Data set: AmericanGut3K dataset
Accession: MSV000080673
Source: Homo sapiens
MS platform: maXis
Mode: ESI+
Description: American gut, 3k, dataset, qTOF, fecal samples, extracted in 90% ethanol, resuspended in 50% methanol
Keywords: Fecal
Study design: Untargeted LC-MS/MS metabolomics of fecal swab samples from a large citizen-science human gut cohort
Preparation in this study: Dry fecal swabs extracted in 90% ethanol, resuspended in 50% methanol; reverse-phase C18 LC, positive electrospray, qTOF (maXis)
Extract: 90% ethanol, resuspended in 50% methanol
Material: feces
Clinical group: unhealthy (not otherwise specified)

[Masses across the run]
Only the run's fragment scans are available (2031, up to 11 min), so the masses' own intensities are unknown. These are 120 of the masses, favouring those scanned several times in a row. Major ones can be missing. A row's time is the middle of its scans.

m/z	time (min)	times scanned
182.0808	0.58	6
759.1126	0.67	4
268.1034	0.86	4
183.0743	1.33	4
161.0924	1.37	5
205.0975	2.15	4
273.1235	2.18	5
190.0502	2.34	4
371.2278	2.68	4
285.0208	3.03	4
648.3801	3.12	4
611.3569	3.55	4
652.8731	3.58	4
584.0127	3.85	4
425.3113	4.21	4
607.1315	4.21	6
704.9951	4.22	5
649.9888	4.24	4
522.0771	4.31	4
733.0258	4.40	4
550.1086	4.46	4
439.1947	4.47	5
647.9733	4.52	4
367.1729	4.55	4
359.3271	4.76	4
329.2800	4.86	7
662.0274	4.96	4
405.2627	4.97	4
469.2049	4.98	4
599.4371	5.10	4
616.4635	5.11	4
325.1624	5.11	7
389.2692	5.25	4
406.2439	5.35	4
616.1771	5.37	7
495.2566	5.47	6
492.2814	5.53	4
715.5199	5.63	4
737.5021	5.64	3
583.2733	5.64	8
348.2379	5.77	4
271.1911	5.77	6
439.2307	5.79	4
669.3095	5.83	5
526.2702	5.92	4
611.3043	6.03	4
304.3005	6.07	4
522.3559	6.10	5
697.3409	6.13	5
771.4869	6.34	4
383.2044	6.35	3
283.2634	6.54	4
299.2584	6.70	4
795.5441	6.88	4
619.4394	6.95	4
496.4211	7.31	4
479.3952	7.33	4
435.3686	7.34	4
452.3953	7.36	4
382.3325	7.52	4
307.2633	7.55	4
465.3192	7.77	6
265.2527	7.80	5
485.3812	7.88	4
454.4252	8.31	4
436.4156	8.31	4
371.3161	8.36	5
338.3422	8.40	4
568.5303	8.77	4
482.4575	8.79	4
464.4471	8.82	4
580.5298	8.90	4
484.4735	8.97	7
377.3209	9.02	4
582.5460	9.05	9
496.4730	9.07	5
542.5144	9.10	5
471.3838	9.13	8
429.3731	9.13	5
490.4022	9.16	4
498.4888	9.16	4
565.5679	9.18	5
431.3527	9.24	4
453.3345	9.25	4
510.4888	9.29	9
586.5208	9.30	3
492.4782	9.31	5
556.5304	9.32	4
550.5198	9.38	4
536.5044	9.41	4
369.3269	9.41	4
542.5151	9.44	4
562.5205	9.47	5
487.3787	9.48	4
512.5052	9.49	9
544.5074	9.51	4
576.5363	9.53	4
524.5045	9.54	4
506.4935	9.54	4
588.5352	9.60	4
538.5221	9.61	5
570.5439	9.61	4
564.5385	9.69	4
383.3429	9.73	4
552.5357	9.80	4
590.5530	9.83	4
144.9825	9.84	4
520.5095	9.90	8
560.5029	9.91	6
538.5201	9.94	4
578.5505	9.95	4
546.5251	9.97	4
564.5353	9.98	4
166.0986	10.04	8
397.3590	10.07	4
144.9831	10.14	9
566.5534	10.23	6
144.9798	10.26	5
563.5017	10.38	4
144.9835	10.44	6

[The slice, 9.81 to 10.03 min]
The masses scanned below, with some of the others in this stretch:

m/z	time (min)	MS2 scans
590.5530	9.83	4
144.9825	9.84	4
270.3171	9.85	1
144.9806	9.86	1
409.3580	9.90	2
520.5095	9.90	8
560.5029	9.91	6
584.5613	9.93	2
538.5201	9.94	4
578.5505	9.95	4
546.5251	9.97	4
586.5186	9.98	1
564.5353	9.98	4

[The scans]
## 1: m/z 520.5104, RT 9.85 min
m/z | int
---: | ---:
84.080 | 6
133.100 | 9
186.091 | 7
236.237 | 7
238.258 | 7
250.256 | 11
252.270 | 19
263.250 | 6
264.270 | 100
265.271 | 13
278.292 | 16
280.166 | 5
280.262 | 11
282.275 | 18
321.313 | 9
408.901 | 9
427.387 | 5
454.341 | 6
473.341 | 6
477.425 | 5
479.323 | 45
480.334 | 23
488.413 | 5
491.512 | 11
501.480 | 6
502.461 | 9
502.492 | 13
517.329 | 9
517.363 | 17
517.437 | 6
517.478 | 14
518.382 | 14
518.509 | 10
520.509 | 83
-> Cer 18:1;O2/16:0, C34H67NO3, [M+H-H2O]+; ceramide by its class-specific fragments.
Fragment ions:
m/z 520.509 C34H66NO2+ precursor
m/z 264.270 C18H34N+
m/z 236.237 C16H30N+
m/z 84.080 C5H10N+

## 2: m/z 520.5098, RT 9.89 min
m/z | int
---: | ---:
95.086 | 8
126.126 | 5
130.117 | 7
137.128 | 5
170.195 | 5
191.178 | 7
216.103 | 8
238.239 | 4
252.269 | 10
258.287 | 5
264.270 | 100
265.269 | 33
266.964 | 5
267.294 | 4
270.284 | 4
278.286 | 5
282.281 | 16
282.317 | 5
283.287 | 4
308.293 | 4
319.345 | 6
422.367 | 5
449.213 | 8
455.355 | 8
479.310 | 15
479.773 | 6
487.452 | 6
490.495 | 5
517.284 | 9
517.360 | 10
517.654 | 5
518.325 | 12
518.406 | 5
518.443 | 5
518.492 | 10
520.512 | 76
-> The ion is C34H66NO2+. Class: Sphingolipids.
Fragment ions:
m/z 520.512 C34H66NO2+ precursor
m/z 282.281 C18H36NO+
m/z 264.270 C18H34N+
m/z 252.269 C17H34N+
m/z 95.086 C7H11+

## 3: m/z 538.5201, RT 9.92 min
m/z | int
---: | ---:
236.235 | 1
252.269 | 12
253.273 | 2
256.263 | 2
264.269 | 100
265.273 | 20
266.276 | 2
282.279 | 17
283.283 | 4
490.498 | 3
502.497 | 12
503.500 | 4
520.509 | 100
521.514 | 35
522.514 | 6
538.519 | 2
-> Comes out with scan 1, and together they fit one molecule, C34H67NO3, as [M+H-H2O]+ there and [M+H]+ here. Lipid: Cer 18:1;O2/16:0 (C34H67NO3, [M+H]+).
Fragment ions:
m/z 538.519 C34H68NO3+ precursor
m/z 520.509 C34H66NO2+
m/z 502.497 C34H64NO+
m/z 282.279 C18H36NO+
m/z 264.269 C18H34N+
m/z 252.269 C17H34N+

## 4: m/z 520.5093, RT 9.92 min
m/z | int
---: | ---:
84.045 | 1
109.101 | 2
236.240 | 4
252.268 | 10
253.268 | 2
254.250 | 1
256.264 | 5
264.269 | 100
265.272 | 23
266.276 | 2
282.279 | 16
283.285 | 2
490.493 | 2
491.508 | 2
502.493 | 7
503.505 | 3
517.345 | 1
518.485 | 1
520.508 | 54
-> The ion is C34H66NO2+. Class: Sphingolipids.
Fragment ions:
m/z 520.508 C34H66NO2+ precursor
m/z 282.279 C18H36NO+
m/z 264.269 C18H34N+
m/z 256.264 C16H34NO+

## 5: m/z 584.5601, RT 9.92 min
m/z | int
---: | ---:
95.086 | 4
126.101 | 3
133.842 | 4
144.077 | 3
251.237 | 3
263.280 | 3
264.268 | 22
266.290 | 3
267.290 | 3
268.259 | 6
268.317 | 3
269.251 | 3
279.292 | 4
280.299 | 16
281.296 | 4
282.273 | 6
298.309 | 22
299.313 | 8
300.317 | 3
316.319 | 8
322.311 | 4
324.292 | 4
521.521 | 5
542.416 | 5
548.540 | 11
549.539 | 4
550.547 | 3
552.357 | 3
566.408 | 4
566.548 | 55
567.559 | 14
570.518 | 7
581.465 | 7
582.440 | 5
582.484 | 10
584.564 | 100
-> The ion is C36H74NO4+. This scan alone may not settle the call.

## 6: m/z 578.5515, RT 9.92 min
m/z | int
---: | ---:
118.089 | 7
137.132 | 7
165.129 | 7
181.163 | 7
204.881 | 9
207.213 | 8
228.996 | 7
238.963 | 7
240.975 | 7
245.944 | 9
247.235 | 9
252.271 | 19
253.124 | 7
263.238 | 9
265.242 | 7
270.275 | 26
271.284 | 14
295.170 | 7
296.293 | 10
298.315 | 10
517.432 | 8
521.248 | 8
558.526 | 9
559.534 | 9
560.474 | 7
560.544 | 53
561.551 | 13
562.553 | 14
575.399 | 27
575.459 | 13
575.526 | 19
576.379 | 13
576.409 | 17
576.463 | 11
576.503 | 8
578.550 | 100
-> Best ion formula, uncertain: C37H72NO3+.

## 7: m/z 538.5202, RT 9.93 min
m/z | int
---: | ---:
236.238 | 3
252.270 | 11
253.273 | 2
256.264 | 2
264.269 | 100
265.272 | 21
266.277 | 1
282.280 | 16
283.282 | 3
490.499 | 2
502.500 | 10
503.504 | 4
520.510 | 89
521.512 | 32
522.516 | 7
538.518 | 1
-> Appears at about the same time as scan 1, and the two masses fit one molecule, C34H67NO3, as [M+H-H2O]+ there and [M+H]+ here. The fragments point to ceramide: Cer 18:1;O2/16:0, C34H67NO3, [M+H]+.
Fragment ions:
m/z 538.518 C34H68NO3+ precursor
m/z 520.510 C34H66NO2+
m/z 502.500 C34H64NO+
m/z 282.280 C18H36NO+
m/z 264.269 C18H34N+
m/z 252.270 C17H34N+

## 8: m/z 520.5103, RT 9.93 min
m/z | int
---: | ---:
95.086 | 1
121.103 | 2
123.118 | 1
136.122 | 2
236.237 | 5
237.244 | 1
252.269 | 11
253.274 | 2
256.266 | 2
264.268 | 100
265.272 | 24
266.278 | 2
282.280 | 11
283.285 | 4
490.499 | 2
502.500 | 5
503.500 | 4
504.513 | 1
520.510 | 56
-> The ion is C34H66NO2+. Class: Sphingolipids.
Fragment ions:
m/z 520.510 C34H66NO2+ precursor
m/z 502.500 C34H64NO+
m/z 282.280 C18H36NO+
m/z 264.268 C18H34N+
m/z 252.269 C17H34N+
m/z 236.237 C16H30N+

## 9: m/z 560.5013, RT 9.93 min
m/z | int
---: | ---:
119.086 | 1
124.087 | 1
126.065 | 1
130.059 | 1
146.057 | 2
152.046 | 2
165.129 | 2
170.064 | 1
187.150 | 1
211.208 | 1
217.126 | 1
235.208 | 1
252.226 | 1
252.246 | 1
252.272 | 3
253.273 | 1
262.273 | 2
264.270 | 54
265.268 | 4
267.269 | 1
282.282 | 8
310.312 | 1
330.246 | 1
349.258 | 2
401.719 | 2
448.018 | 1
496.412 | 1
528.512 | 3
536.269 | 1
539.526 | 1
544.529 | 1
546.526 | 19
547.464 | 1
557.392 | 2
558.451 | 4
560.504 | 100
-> A weak lead: Cer 34:1;O2, C34H67NO3, [M+Na]+. Another ion of the same compound would help confirm this.
Fragment ions:
m/z 560.504 C34H67NNaO3+ precursor
m/z 264.270 C18H34N+

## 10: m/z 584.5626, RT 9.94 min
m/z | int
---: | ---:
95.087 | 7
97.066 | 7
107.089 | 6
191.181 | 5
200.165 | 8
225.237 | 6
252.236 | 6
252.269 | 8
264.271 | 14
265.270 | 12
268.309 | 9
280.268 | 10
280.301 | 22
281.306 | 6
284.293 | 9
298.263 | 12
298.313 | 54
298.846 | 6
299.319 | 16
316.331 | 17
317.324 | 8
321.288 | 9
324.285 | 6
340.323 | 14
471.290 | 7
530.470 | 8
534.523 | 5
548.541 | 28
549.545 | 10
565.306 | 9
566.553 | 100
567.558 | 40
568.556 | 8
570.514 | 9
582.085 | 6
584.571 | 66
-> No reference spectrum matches. No confident formula. Precursor loses H2O to 566.553, 2 H2O to 548.541.

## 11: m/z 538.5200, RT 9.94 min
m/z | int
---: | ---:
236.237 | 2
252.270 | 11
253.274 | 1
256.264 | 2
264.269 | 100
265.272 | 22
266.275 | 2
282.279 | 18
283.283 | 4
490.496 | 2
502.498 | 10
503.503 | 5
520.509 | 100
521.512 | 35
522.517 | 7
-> Comes out with scan 1, and together they fit one molecule, C34H67NO3, as [M+H-H2O]+ there and [M+H]+ here. [M+H]+ of Cer 18:1;O2/16:0, C34H67NO3 (rule-based lipid annotation).
Fragment ions:
m/z 520.509 C34H66NO2+
m/z 502.498 C34H64NO+
m/z 282.279 C18H36NO+
m/z 264.269 C18H34N+
m/z 252.270 C17H34N+

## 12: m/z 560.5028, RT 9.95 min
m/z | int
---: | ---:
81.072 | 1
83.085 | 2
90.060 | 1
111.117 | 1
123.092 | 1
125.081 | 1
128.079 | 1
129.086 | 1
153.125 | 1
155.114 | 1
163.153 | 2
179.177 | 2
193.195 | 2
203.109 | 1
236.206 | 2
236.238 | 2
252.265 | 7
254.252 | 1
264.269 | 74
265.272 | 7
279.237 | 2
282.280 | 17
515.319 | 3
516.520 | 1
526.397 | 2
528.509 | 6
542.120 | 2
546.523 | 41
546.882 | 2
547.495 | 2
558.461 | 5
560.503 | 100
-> A weak lead: Cer 36:4;O2, C36H65NO3, [M+H]+. This scan alone may not settle the call.
Fragment ions:
m/z 560.503 C36H66NO3+ precursor
m/z 282.280 C18H36NO+
m/z 264.269 C18H34N+

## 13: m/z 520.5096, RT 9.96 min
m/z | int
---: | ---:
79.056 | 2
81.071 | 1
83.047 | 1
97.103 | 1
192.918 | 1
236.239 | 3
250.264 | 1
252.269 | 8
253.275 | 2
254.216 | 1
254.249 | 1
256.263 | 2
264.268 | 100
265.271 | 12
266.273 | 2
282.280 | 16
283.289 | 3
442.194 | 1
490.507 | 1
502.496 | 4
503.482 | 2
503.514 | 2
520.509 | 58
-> The ion is C34H66NO2+.

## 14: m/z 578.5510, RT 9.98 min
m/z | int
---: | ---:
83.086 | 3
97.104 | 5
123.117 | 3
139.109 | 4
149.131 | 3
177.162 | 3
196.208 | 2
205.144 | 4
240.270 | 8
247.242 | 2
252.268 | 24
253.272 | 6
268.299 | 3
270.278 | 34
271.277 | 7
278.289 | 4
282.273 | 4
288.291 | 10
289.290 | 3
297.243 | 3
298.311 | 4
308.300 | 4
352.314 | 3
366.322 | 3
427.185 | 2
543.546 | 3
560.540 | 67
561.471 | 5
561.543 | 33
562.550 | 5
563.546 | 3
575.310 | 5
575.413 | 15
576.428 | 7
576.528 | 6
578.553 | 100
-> Probably Cer 37:2;O2, C37H71NO3, as [M+H]+.

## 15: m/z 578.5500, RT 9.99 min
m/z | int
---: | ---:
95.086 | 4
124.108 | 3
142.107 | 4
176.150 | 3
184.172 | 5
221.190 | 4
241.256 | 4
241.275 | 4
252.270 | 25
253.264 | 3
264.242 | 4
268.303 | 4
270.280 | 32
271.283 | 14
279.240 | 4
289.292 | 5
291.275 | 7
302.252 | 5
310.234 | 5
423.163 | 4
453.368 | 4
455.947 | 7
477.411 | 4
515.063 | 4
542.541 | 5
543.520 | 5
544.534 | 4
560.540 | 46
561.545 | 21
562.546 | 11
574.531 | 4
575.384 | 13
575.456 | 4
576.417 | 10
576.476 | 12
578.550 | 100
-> Best ion formula, uncertain: C37H72NO3+.

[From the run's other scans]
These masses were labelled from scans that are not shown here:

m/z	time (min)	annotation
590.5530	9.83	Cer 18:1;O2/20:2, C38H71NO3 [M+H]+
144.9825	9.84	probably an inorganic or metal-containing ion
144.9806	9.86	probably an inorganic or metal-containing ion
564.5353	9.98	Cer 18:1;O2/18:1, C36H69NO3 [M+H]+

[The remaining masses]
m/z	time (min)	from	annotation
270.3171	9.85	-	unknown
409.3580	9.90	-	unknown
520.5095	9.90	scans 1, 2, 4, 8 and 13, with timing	probably [M+H-H2O]+ of the molecule that gives 538.5201 (Cer 18:1;O2/16:0)
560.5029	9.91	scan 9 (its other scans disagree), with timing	probably [M+Na]+ of the molecule that gives 538.5201 (Cer 18:1;O2/16:0)
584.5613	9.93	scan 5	probably C36H74NO4+
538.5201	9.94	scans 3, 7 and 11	Cer 18:1;O2/16:0, C34H67NO3 [M+H]+
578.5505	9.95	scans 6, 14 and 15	likely Cer 37:2;O2, C37H71NO3 [M+H]+
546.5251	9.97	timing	probably [M+H-H2O]+ of the molecule that gives 564.5353 (Cer 18:1;O2/18:1)
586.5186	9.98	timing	probably [M+Na]+ of the molecule that gives 564.5353 (Cer 18:1;O2/18:1)

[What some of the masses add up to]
- At 9.94 min, 3 masses probably come from one molecule, Cer 18:1;O2/16:0 (C34H67NO3): 538.5201 [M+H]+, 560.5029 [M+Na]+ and 520.5095 [M+H-H2O]+.
- At 9.98 min, 3 masses probably come from one molecule, Cer 18:1;O2/18:1 (C36H69NO3): 564.5353 [M+H]+, 586.5186 [M+Na]+ and 546.5251 [M+H-H2O]+.